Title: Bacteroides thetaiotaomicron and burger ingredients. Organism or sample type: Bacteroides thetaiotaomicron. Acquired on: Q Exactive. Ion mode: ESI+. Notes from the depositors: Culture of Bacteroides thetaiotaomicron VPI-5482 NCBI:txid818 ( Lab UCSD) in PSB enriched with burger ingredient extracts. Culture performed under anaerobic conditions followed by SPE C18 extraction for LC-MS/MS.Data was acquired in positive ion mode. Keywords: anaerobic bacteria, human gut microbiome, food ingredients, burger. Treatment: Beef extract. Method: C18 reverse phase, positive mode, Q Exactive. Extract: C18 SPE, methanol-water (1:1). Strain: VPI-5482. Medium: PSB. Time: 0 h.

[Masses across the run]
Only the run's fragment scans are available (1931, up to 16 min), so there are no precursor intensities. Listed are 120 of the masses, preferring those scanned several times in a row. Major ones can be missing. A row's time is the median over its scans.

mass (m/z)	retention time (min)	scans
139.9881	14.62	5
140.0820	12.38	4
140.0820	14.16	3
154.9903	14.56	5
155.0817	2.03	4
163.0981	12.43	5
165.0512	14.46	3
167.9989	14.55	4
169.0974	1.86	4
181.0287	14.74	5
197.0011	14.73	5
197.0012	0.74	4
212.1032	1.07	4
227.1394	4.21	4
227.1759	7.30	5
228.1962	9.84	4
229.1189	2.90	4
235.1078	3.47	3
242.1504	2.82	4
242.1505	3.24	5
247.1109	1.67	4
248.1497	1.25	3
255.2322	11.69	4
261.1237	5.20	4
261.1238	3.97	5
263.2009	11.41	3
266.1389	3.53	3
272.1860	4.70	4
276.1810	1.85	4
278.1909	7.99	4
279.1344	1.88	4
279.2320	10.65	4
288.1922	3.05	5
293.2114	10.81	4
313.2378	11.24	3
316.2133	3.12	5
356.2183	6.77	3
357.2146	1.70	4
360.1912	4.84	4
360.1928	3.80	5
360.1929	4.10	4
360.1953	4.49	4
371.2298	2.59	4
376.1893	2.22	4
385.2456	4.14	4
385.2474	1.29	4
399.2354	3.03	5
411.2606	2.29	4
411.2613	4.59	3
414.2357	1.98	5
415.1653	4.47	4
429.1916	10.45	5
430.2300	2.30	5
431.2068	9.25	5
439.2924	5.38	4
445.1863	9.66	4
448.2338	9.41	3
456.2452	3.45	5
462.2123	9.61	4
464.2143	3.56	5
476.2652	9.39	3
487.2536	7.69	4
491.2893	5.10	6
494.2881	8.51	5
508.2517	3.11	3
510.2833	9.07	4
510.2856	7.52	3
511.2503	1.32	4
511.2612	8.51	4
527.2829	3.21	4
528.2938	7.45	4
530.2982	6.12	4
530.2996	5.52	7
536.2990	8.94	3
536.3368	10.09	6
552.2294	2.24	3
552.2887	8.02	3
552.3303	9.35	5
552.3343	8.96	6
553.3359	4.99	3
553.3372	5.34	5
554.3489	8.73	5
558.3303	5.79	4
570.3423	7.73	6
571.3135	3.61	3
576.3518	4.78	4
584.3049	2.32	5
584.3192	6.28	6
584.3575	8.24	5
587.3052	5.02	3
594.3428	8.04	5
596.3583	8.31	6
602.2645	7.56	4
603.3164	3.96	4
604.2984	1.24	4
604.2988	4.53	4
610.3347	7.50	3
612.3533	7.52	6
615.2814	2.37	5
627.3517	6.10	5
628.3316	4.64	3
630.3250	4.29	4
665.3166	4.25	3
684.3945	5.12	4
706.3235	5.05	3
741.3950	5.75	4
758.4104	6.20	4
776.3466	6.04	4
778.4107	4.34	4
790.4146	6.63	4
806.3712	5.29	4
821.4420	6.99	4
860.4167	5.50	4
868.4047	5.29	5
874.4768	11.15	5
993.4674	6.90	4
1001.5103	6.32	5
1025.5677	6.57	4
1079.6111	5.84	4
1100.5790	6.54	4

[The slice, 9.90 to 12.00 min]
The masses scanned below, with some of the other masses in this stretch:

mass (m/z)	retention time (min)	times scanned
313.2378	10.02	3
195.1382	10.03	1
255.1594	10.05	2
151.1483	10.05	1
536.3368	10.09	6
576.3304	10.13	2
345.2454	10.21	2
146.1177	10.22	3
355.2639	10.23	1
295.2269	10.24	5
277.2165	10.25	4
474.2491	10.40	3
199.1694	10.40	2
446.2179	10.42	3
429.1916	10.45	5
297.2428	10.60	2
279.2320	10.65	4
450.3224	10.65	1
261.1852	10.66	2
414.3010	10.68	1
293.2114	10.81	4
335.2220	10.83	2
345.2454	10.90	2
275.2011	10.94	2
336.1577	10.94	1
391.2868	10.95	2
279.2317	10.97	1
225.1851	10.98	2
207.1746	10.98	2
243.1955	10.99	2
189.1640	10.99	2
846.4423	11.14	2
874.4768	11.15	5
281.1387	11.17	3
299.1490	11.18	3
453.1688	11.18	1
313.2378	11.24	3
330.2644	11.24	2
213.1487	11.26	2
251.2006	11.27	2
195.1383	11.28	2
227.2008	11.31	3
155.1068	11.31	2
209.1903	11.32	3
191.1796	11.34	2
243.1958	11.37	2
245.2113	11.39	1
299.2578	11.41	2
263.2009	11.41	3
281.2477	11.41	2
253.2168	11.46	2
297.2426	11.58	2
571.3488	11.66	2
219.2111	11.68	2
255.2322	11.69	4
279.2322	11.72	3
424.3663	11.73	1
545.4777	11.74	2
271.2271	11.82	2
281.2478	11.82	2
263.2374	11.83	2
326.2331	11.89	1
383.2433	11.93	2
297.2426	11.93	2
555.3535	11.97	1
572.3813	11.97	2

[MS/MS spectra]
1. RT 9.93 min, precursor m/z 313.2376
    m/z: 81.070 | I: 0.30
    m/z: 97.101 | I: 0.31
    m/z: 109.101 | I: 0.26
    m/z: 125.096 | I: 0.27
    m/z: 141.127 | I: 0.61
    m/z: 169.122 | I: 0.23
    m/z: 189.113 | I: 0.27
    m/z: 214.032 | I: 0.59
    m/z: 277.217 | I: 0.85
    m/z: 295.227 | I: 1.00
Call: Composition C18H33O4+; not identified further. (p = 1.00).
Assigned peaks: 295.227 C18H31O3+ loss of H2O; 277.217 C18H29O2+ loss of 2 H2O; 189.113 C9H17O4+ loss of C9H16; 169.122 C10H17O2+ loss of C8H16O2; 141.127 C9H17O+ loss of C9H16O3; 125.096 C8H13O+ loss of C10H20O3; 109.101 C8H13+; 97.101 C7H13+; 81.070 C6H9+

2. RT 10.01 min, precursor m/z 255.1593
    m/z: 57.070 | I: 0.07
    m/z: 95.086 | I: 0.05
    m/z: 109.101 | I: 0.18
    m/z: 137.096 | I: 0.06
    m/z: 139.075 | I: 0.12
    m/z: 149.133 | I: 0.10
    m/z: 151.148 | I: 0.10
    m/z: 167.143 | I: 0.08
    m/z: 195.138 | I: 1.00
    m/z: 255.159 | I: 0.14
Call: Composition C14H23O4+; not identified further. (p = 0.99).
Assigned peaks: 255.159 C14H23O4+ (precursor); 195.138 C12H19O2+ loss of C2H4O2; 167.143 C11H19O+ loss of C3H4O3; 151.148 C11H19+ loss of C3H4O4; 149.133 C11H17+ loss of C3H6O4; 139.075 C8H11O2+ loss of C6H12O2; 137.096 C9H13O+ loss of C5H10O3; 109.101 C8H13+ loss of C6H10O4; 95.086 C7H11+ loss of C7H12O4; 57.070 C4H9+ loss of C10H14O4

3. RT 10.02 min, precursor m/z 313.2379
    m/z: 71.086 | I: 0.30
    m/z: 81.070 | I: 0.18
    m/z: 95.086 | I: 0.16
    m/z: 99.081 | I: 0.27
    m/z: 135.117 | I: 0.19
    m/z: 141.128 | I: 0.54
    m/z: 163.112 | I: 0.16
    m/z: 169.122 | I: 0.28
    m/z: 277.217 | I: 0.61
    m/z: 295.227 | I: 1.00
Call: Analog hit: FA 18:2;O3 | [M+H-H2O]+ | delta +2.0157 | +H2. That gives C18H33O4+. The formula is firmer than the structure.
Assigned peaks: 295.227 C18H31O3+ loss of H2O; 277.217 C18H29O2+ loss of 2 H2O; 163.112 C11H15O+; 135.117 C10H15+ loss of C8H18O4; 99.081 C6H11O+; 95.086 C7H11+; 81.070 C6H9+; 71.086 C5H11+

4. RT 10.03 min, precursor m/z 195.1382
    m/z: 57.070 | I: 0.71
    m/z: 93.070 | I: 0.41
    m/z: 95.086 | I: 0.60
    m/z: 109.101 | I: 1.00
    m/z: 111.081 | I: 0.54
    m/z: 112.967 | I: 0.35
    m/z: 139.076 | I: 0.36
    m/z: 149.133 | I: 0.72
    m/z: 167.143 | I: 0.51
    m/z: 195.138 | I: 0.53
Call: Composition C12H19O2+; not identified further. (p = 1.00).
Assigned peaks: 195.138 C12H19O2+ (precursor); 167.143 C11H19O+ loss of CO; 149.133 C11H17+ loss of CH2O2; 139.076 C8H11O2+ loss of C4H8; 111.081 C7H11O+ loss of C5H8O; 109.101 C8H13+ loss of C4H6O2; 95.086 C7H11+ loss of C5H8O2; 93.070 C7H9+ loss of C5H10O2; 57.070 C4H9+ loss of C8H10O2

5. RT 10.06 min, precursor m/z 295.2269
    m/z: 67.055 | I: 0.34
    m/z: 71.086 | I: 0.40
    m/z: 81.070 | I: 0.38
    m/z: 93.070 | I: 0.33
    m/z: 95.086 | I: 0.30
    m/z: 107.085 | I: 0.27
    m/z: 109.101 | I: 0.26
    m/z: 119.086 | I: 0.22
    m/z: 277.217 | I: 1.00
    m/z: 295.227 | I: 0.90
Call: Composition C18H31O3+; not identified further. (p = 1.00).
Assigned peaks: 295.227 C18H31O3+ (precursor); 277.217 C18H29O2+ loss of H2O; 119.086 C9H11+ loss of C9H20O3; 109.101 C8H13+ loss of C10H18O3; 107.085 C8H11+ loss of C10H20O3; 95.086 C7H11+; 93.070 C7H9+; 81.070 C6H9+; 71.086 C5H11+; 67.055 C5H7+

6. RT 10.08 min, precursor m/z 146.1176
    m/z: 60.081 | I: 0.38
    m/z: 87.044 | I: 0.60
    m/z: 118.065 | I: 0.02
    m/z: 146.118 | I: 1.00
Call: Composition C7H16NO2+; not identified further. (p = 1.00).
Assigned peaks: 146.118 C7H16NO2+ (precursor); 87.044 C4H7O2+ loss of C3H9N; 60.081 C3H10N+ loss of C4H6O2
Possible structures for C7H16NO2 [M]+ (probability): Deoxycarnitine, C[N+](C)(C)CCCC(=O)O 0.21; Acetylcholine, CC(=O)OCC[N+](C)(C)C 0.21; other 0.58

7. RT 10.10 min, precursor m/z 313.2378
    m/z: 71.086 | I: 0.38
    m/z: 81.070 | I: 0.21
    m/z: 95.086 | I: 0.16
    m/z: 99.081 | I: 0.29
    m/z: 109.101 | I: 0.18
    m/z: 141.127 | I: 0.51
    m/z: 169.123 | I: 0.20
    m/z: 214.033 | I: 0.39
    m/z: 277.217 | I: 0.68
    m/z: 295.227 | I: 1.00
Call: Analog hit: FA 18:2;O3 | [M+H-H2O]+ | delta +2.0157 | +H2. That gives C18H33O4+. The link is tentative.
Assigned peaks: 295.227 C18H31O3+ loss of H2O; 277.217 C18H29O2+ loss of 2 H2O; 109.101 C8H13+; 99.081 C6H11O+; 95.086 C7H11+; 81.070 C6H9+; 71.086 C5H11+

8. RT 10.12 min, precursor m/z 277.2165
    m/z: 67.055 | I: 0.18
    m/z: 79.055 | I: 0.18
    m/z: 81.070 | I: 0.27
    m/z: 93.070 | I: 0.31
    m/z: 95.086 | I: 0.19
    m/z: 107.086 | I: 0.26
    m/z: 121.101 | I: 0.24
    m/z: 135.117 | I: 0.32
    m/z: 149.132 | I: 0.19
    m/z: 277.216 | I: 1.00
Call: Composition C18H29O2+; not identified further. (p = 1.00).
Assigned peaks: 277.216 C18H29O2+ (precursor); 149.132 C11H17+ loss of C7H12O2; 135.117 C10H15+ loss of C8H14O2; 121.101 C9H13+ loss of C9H16O2; 107.086 C8H11+ loss of C10H18O2; 95.086 C7H11+ loss of C11H18O2; 93.070 C7H9+ loss of C11H20O2; 81.070 C6H9+ loss of C12H20O2; 79.055 C6H7+ loss of C12H22O2; 67.055 C5H7+

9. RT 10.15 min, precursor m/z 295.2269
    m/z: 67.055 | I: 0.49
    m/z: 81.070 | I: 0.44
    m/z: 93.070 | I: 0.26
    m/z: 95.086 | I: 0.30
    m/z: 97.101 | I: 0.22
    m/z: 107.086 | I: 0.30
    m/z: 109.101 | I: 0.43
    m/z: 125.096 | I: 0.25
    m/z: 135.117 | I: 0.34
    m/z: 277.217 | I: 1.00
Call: Composition C18H31O3+; not identified further. (p = 1.00).
Assigned peaks: 277.217 C18H29O2+ loss of H2O; 135.117 C10H15+ loss of C8H16O3; 125.096 C8H13O+ loss of C10H18O2; 109.101 C8H13+ loss of C10H18O3; 107.086 C8H11+ loss of C10H20O3; 97.101 C7H13+ loss of C11H18O3; 95.086 C7H11+; 93.070 C7H9+; 81.070 C6H9+; 67.055 C5H7+

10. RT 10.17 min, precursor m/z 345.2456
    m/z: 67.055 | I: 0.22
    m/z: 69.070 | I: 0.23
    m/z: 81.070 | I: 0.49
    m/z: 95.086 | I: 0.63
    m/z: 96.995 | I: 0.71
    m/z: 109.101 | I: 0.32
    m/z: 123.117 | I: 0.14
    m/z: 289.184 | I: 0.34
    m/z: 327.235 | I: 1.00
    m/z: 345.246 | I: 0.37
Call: The ion is best explained as C19H37O3S+.
Assigned peaks: 345.246 C19H37O3S+ (precursor); 327.235 C19H35O2S+ loss of H2O; 289.184 C15H29O3S+ loss of C4H8; 123.117 C9H15+; 109.101 C8H13+; 96.995 CH5O3S+; 95.086 C7H11+; 81.070 C6H9+; 69.070 C5H9+; 67.055 C5H7+

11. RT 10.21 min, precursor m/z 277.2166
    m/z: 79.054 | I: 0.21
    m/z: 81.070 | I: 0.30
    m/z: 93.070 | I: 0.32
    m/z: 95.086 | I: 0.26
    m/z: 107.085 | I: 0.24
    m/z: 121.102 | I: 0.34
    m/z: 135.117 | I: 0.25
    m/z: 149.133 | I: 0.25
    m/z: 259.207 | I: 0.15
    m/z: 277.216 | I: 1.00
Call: Composition C18H29O2+; not identified further. (p = 1.00).
Assigned peaks: 277.216 C18H29O2+ (precursor); 259.207 C18H27O+ loss of H2O; 149.133 C11H17+ loss of C7H12O2; 135.117 C10H15+ loss of C8H14O2; 121.102 C9H13+ loss of C9H16O2; 107.085 C8H11+ loss of C10H18O2; 95.086 C7H11+ loss of C11H18O2; 93.070 C7H9+ loss of C11H20O2; 81.070 C6H9+ loss of C12H20O2; 79.054 C6H7+ loss of C12H22O2

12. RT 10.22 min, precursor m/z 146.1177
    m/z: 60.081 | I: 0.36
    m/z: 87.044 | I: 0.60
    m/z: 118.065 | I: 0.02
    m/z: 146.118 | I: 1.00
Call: Composition C7H16NO2+; not identified further. (p = 1.00).
Assigned peaks: 146.118 C7H16NO2+ (precursor); 87.044 C4H7O2+ loss of C3H9N; 60.081 C3H10N+ loss of C4H6O2

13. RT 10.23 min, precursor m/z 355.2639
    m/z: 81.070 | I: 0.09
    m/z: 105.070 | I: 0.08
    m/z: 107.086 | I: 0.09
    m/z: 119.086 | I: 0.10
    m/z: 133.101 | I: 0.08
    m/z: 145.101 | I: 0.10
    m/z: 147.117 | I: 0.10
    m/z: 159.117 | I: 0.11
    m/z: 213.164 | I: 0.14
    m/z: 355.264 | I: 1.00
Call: Composition C24H35O2+; not identified further. (p = 1.00).
Assigned peaks: 355.264 C24H35O2+ (precursor); 213.164 C16H21+ loss of C8H14O2; 159.117 C12H15+ loss of C12H20O2; 147.117 C11H15+; 145.101 C11H13+; 133.101 C10H13+; 119.086 C9H11+; 107.086 C8H11+; 105.070 C8H9+; 81.070 C6H9+

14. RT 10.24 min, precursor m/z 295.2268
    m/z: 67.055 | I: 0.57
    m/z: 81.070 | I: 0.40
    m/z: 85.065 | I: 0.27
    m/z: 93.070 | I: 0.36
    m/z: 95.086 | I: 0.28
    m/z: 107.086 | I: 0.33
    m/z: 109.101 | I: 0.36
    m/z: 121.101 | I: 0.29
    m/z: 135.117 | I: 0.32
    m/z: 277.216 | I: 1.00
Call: Composition C18H31O3+; not identified further. (p = 1.00).
Assigned peaks: 277.216 C18H29O2+ loss of H2O; 135.117 C10H15+ loss of C8H16O3; 121.101 C9H13+ loss of C9H18O3; 109.101 C8H13+ loss of C10H18O3; 107.086 C8H11+ loss of C10H20O3; 95.086 C7H11+; 93.070 C7H9+; 85.065 C5H9O+; 81.070 C6H9+; 67.055 C5H7+

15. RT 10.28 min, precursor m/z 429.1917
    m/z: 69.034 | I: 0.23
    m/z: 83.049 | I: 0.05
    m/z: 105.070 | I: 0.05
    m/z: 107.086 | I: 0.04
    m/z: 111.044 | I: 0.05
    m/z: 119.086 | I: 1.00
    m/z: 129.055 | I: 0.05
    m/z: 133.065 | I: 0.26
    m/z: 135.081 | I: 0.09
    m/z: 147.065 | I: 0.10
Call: Composition C24H29O7+; not identified further. (p = 0.94).
Assigned peaks: 147.065 C6H11O4+; 135.081 C9H11O+; 133.065 C9H9O+; 129.055 C6H9O3+; 119.086 C9H11+; 111.044 C6H7O2+; 107.086 C8H11+; 105.070 C8H9+; 83.049 C5H7O+; 69.034 C4H5O+

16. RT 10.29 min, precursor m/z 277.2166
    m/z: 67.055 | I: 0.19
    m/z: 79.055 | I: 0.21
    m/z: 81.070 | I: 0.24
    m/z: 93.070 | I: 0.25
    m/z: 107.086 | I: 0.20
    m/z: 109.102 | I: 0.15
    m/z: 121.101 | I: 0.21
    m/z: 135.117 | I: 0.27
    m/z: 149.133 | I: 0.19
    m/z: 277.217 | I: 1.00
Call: Composition C18H29O2+; not identified further. (p = 1.00).
Assigned peaks: 277.217 C18H29O2+ (precursor); 149.133 C11H17+ loss of C7H12O2; 135.117 C10H15+ loss of C8H14O2; 121.101 C9H13+ loss of C9H16O2; 109.102 C8H13+ loss of C10H16O2; 107.086 C8H11+ loss of C10H18O2; 93.070 C7H9+ loss of C11H20O2; 81.070 C6H9+ loss of C12H20O2; 79.055 C6H7+ loss of C12H22O2; 67.055 C5H7+

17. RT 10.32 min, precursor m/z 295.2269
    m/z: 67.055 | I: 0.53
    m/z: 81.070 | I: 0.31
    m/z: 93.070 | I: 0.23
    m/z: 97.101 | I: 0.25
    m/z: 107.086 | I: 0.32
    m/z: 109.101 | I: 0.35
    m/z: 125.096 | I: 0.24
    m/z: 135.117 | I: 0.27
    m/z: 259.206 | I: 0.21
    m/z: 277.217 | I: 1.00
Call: Composition C18H31O3+; not identified further. (p = 1.00).
Assigned peaks: 277.217 C18H29O2+ loss of H2O; 259.206 C18H27O+ loss of 2 H2O; 135.117 C10H15+ loss of C8H16O3; 125.096 C8H13O+ loss of C10H18O2; 109.101 C8H13+ loss of C10H18O3; 107.086 C8H11+ loss of C10H20O3; 97.101 C7H13+ loss of C11H18O3; 93.070 C7H9+; 81.070 C6H9+; 67.055 C5H7+

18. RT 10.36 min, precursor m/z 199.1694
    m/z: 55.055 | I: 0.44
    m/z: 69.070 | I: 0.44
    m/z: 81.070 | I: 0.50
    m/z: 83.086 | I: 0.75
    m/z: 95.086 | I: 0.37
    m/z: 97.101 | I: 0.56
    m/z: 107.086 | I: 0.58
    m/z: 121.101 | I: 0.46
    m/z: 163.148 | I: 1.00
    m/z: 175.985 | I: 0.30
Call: Composition C12H23O2+; not identified further. (p = 1.00).
Assigned peaks: 163.148 C12H19+ loss of 2 H2O; 121.101 C9H13+; 107.086 C8H11+; 97.101 C7H13+ loss of C5H10O2; 95.086 C7H11+ loss of C5H12O2; 83.086 C6H11+ loss of C6H12O2; 81.070 C6H9+ loss of C6H14O2; 69.070 C5H9+ loss of C7H14O2; 55.055 C4H7+ loss of C8H16O2
Possible structures (probability): 5-Dodecanolide, CCCCCCCC1CCCC(=O)O1 as [M+H]+ 0.09; 3-hydroxylauric acid, CCCCCCCCCC(O)CC(=O)O as [M+H-H2O]+ 0.06; 12-Hydroxy lauric acid, O=C(O)CCCCCCCCCCCO as [M+H-H2O]+ 0.04; other 0.81

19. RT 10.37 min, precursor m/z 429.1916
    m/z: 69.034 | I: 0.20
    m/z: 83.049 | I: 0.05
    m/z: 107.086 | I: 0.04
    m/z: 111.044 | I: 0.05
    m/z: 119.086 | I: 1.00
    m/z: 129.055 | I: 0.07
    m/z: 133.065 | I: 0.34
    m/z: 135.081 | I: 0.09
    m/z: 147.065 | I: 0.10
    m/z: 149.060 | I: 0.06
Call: Composition C24H29O7+; not identified further. (p = 0.94).
Assigned peaks: 149.060 C9H9O2+; 147.065 C6H11O4+; 135.081 C9H11O+; 133.065 C9H9O+; 129.055 C6H9O3+; 119.086 C9H11+; 111.044 C6H7O2+; 107.086 C8H11+; 83.049 C5H7O+; 69.034 C4H5O+

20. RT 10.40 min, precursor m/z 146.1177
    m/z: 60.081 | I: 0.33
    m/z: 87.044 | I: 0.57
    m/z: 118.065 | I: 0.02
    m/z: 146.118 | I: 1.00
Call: Composition C7H16NO2+; not identified further. (p = 1.00).
Assigned peaks: 146.118 C7H16NO2+ (precursor); 87.044 C4H7O2+ loss of C3H9N; 60.081 C3H10N+ loss of C4H6O2

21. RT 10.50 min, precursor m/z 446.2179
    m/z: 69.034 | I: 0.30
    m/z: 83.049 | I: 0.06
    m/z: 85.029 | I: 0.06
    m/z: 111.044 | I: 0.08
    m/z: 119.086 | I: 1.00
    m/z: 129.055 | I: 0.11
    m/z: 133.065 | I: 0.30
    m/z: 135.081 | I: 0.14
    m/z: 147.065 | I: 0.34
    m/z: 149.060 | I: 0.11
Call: Composition C24H32NO7+; not identified further. Another ion of the same compound would help confirm this. (p = 0.90).
Assigned peaks: 149.060 C9H9O2+; 147.065 C6H11O4+; 135.081 C9H11O+; 133.065 C9H9O+; 129.055 C6H9O3+; 119.086 C9H11+; 111.044 C6H7O2+; 85.029 C4H5O2+; 83.049 C5H7O+; 69.034 C4H5O+

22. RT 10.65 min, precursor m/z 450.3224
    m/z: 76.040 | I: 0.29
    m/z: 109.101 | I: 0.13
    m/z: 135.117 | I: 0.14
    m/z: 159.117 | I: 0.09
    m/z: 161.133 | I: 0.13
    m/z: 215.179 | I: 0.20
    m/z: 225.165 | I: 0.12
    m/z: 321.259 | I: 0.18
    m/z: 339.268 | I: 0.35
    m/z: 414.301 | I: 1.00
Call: [M+H]+ of Glycoursodeoxycholic acid (C26H43NO5); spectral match. CC(CCC(=O)NCC(=O)O)C1CCC2C3C(O)CC4CC(O)CCC4(C)C3CCC12C The spectrum does not separate it from glycodeoxycholic acid (CC(CCC(=O)NCC(=O)O)C1CCC2C3CCC4CC(O)CCC4(C)C3CC(O)C12C).
Assigned peaks: 414.301 C26H40NO3+ loss of 2 H2O; 339.268 C24H35O+; 321.259 C24H33+; 225.165 C17H21+; 215.179 C16H23+; 161.133 C12H17+; 159.117 C12H15+; 135.117 C10H15+; 109.101 C8H13+; 76.040 C2H6NO2+

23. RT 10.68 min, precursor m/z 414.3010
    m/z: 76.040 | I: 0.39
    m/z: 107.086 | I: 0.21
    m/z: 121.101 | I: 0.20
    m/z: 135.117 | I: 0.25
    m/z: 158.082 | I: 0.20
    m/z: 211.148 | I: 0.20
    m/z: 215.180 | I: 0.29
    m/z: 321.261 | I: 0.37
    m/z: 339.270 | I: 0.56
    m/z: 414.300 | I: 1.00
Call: Comes out with scan 22, and together they fit one molecule, C26H43NO5, as [M+H]+ there and [M+H-2H2O]+ here. So this ion is probably C26H40NO3+.
Assigned peaks: 414.300 C26H40NO3+ (precursor); 339.270 C24H35O+ loss of C2H5NO2; 215.180 C16H23+ loss of C10H17NO3; 211.148 C16H19+; 158.082 C7H12NO3+; 135.117 C10H15+; 121.101 C9H13+; 107.086 C8H11+; 76.040 C2H6NO2+

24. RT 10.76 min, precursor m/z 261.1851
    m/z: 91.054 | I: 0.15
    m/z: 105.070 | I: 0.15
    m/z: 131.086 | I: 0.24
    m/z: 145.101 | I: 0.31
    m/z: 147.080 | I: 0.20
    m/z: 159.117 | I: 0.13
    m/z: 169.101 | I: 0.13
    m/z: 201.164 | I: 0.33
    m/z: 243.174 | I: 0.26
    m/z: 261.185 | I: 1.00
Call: The ion is best explained as C17H25O2+.
Assigned peaks: 261.185 C17H25O2+ (precursor); 243.174 C17H23O+ loss of H2O; 201.164 C15H21+ loss of C2H4O2; 159.117 C12H15+ loss of C5H10O2; 147.080 C10H11O+ loss of C7H14O; 145.101 C11H13+ loss of C6H12O2; 131.086 C10H11+ loss of C7H14O2; 105.070 C8H9+ loss of C9H16O2; 91.054 C7H7+ loss of C10H18O2

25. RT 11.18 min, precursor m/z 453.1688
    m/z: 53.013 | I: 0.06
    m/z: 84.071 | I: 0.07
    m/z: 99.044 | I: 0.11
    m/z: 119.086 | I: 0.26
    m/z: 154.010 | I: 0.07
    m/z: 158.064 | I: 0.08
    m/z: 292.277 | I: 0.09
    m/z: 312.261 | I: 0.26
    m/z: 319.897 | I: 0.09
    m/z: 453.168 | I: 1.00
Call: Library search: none. Formula: undetermined. Low-mass fragments fit 119.086 C9H11+, 99.044 C5H7O2+, 53.013 C2HN2+.

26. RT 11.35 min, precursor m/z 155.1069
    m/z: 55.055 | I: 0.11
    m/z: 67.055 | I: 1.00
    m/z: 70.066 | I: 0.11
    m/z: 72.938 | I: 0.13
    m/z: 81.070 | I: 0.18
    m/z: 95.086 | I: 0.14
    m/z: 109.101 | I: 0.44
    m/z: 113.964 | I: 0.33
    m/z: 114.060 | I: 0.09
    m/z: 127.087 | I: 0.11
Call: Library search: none. Formula: undetermined. Precursor loses CH2O2 to 109.101, C2H4O2 to 95.086. Low-mass fragments fit 127.087 C6H11N2O+, 109.101 C8H13+, 95.086 C7H11+, 81.070 C6H9+, 67.055 C5H7+, 55.055 C4H7+.

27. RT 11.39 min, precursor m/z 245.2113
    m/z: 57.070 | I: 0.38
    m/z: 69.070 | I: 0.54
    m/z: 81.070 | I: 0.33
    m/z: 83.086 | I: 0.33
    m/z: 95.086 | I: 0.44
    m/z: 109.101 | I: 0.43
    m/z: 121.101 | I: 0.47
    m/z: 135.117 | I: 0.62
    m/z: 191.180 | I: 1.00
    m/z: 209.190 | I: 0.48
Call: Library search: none. Formula: undetermined. Precursor loses 2 H2O to 209.190, 3 H2O to 191.180. Low-mass fragments fit 83.086 C6H11+, 69.070 C5H9+, 57.070 C4H9+.

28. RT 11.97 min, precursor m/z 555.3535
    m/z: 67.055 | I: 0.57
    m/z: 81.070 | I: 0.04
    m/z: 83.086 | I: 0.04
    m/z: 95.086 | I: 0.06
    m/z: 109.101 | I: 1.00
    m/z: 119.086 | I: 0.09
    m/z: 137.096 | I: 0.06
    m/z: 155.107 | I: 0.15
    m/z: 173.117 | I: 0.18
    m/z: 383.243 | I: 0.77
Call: Best ion formula, uncertain: C30H51O9+.
Assigned peaks: 383.243 C21H35O6+ loss of C9H16O3; 173.117 C9H17O3+; 155.107 C9H15O2+; 137.096 C9H13O+; 119.086 C9H11+; 109.101 C8H13+; 95.086 C7H11+; 83.086 C6H11+; 81.070 C6H9+; 67.055 C5H7+

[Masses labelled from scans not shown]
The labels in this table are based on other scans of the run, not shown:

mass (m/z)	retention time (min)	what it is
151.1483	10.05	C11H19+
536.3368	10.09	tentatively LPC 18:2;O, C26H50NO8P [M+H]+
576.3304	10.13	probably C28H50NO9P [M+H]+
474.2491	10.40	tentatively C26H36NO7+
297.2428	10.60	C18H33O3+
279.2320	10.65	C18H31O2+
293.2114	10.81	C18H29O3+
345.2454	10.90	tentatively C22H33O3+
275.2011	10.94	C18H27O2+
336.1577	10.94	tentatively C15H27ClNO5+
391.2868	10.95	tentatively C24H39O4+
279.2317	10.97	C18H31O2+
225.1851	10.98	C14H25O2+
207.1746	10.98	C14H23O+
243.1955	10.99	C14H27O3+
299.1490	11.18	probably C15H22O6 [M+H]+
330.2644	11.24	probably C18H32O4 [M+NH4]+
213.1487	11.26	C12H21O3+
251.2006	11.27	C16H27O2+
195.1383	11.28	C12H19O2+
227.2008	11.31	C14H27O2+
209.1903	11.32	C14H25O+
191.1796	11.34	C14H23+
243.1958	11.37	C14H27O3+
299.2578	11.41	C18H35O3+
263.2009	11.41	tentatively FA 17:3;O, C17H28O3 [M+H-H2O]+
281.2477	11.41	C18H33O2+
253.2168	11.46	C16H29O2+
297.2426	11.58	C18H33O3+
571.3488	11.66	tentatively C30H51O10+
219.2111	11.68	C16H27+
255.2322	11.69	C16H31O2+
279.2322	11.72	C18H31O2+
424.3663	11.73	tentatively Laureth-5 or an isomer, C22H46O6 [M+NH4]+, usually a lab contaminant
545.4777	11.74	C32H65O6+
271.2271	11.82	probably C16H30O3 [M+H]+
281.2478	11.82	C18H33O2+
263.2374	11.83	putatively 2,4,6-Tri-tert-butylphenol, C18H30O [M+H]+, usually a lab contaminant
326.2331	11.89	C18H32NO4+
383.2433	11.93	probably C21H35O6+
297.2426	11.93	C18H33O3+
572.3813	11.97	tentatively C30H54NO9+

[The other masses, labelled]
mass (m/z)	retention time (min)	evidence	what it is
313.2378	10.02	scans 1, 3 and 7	C18H33O4+
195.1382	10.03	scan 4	C12H19O2+
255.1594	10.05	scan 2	C14H23O4+
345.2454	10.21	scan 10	C19H37O3S+
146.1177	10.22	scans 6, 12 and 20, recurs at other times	C7H16NO2+ (perhaps background, or a peak's tail)
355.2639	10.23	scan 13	C24H35O2+
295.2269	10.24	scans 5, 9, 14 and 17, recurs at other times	C18H31O3+ (perhaps background, or a peak's tail)
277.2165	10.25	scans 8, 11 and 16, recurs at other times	C18H29O2+ (perhaps background, or a peak's tail)
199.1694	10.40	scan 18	C12H23O2+
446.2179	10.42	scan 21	probably C24H32NO7+
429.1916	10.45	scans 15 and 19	C24H29O7+
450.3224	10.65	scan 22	putatively Glycoursodeoxycholic acid or an isomer, C26H43NO5 [M+H]+
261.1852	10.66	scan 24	C17H25O2+
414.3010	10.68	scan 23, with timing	probably [M+H-2H2O]+ of the molecule that gives 450.3224 (putatively Glycoursodeoxycholic acid or an isomer)
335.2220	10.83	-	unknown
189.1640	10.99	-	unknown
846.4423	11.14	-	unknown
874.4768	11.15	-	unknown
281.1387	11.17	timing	probably [M+H-H2O]+ of the molecule that gives 299.1490 (C15H22O6)
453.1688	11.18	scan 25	unknown
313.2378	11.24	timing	probably [M+H]+ of the molecule that gives 330.2644 (C18H32O4)
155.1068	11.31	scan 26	unknown
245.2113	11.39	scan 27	unknown
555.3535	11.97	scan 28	tentatively C30H51O9+

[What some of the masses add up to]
- At 10.65 min, 2 masses probably come from one molecule, putatively Glycoursodeoxycholic acid or an isomer (C26H43NO5): 450.3224 [M+H]+ and 414.3010 [M+H-2H2O]+.
- At 11.18 min, 2 masses probably come from one molecule, C15H22O6: 299.1490 [M+H]+ and 281.1387 [M+H-H2O]+.
- At 11.24 min, 2 masses probably come from one molecule, C18H32O4: 330.2644 [M+NH4]+ and 313.2378 [M+H]+.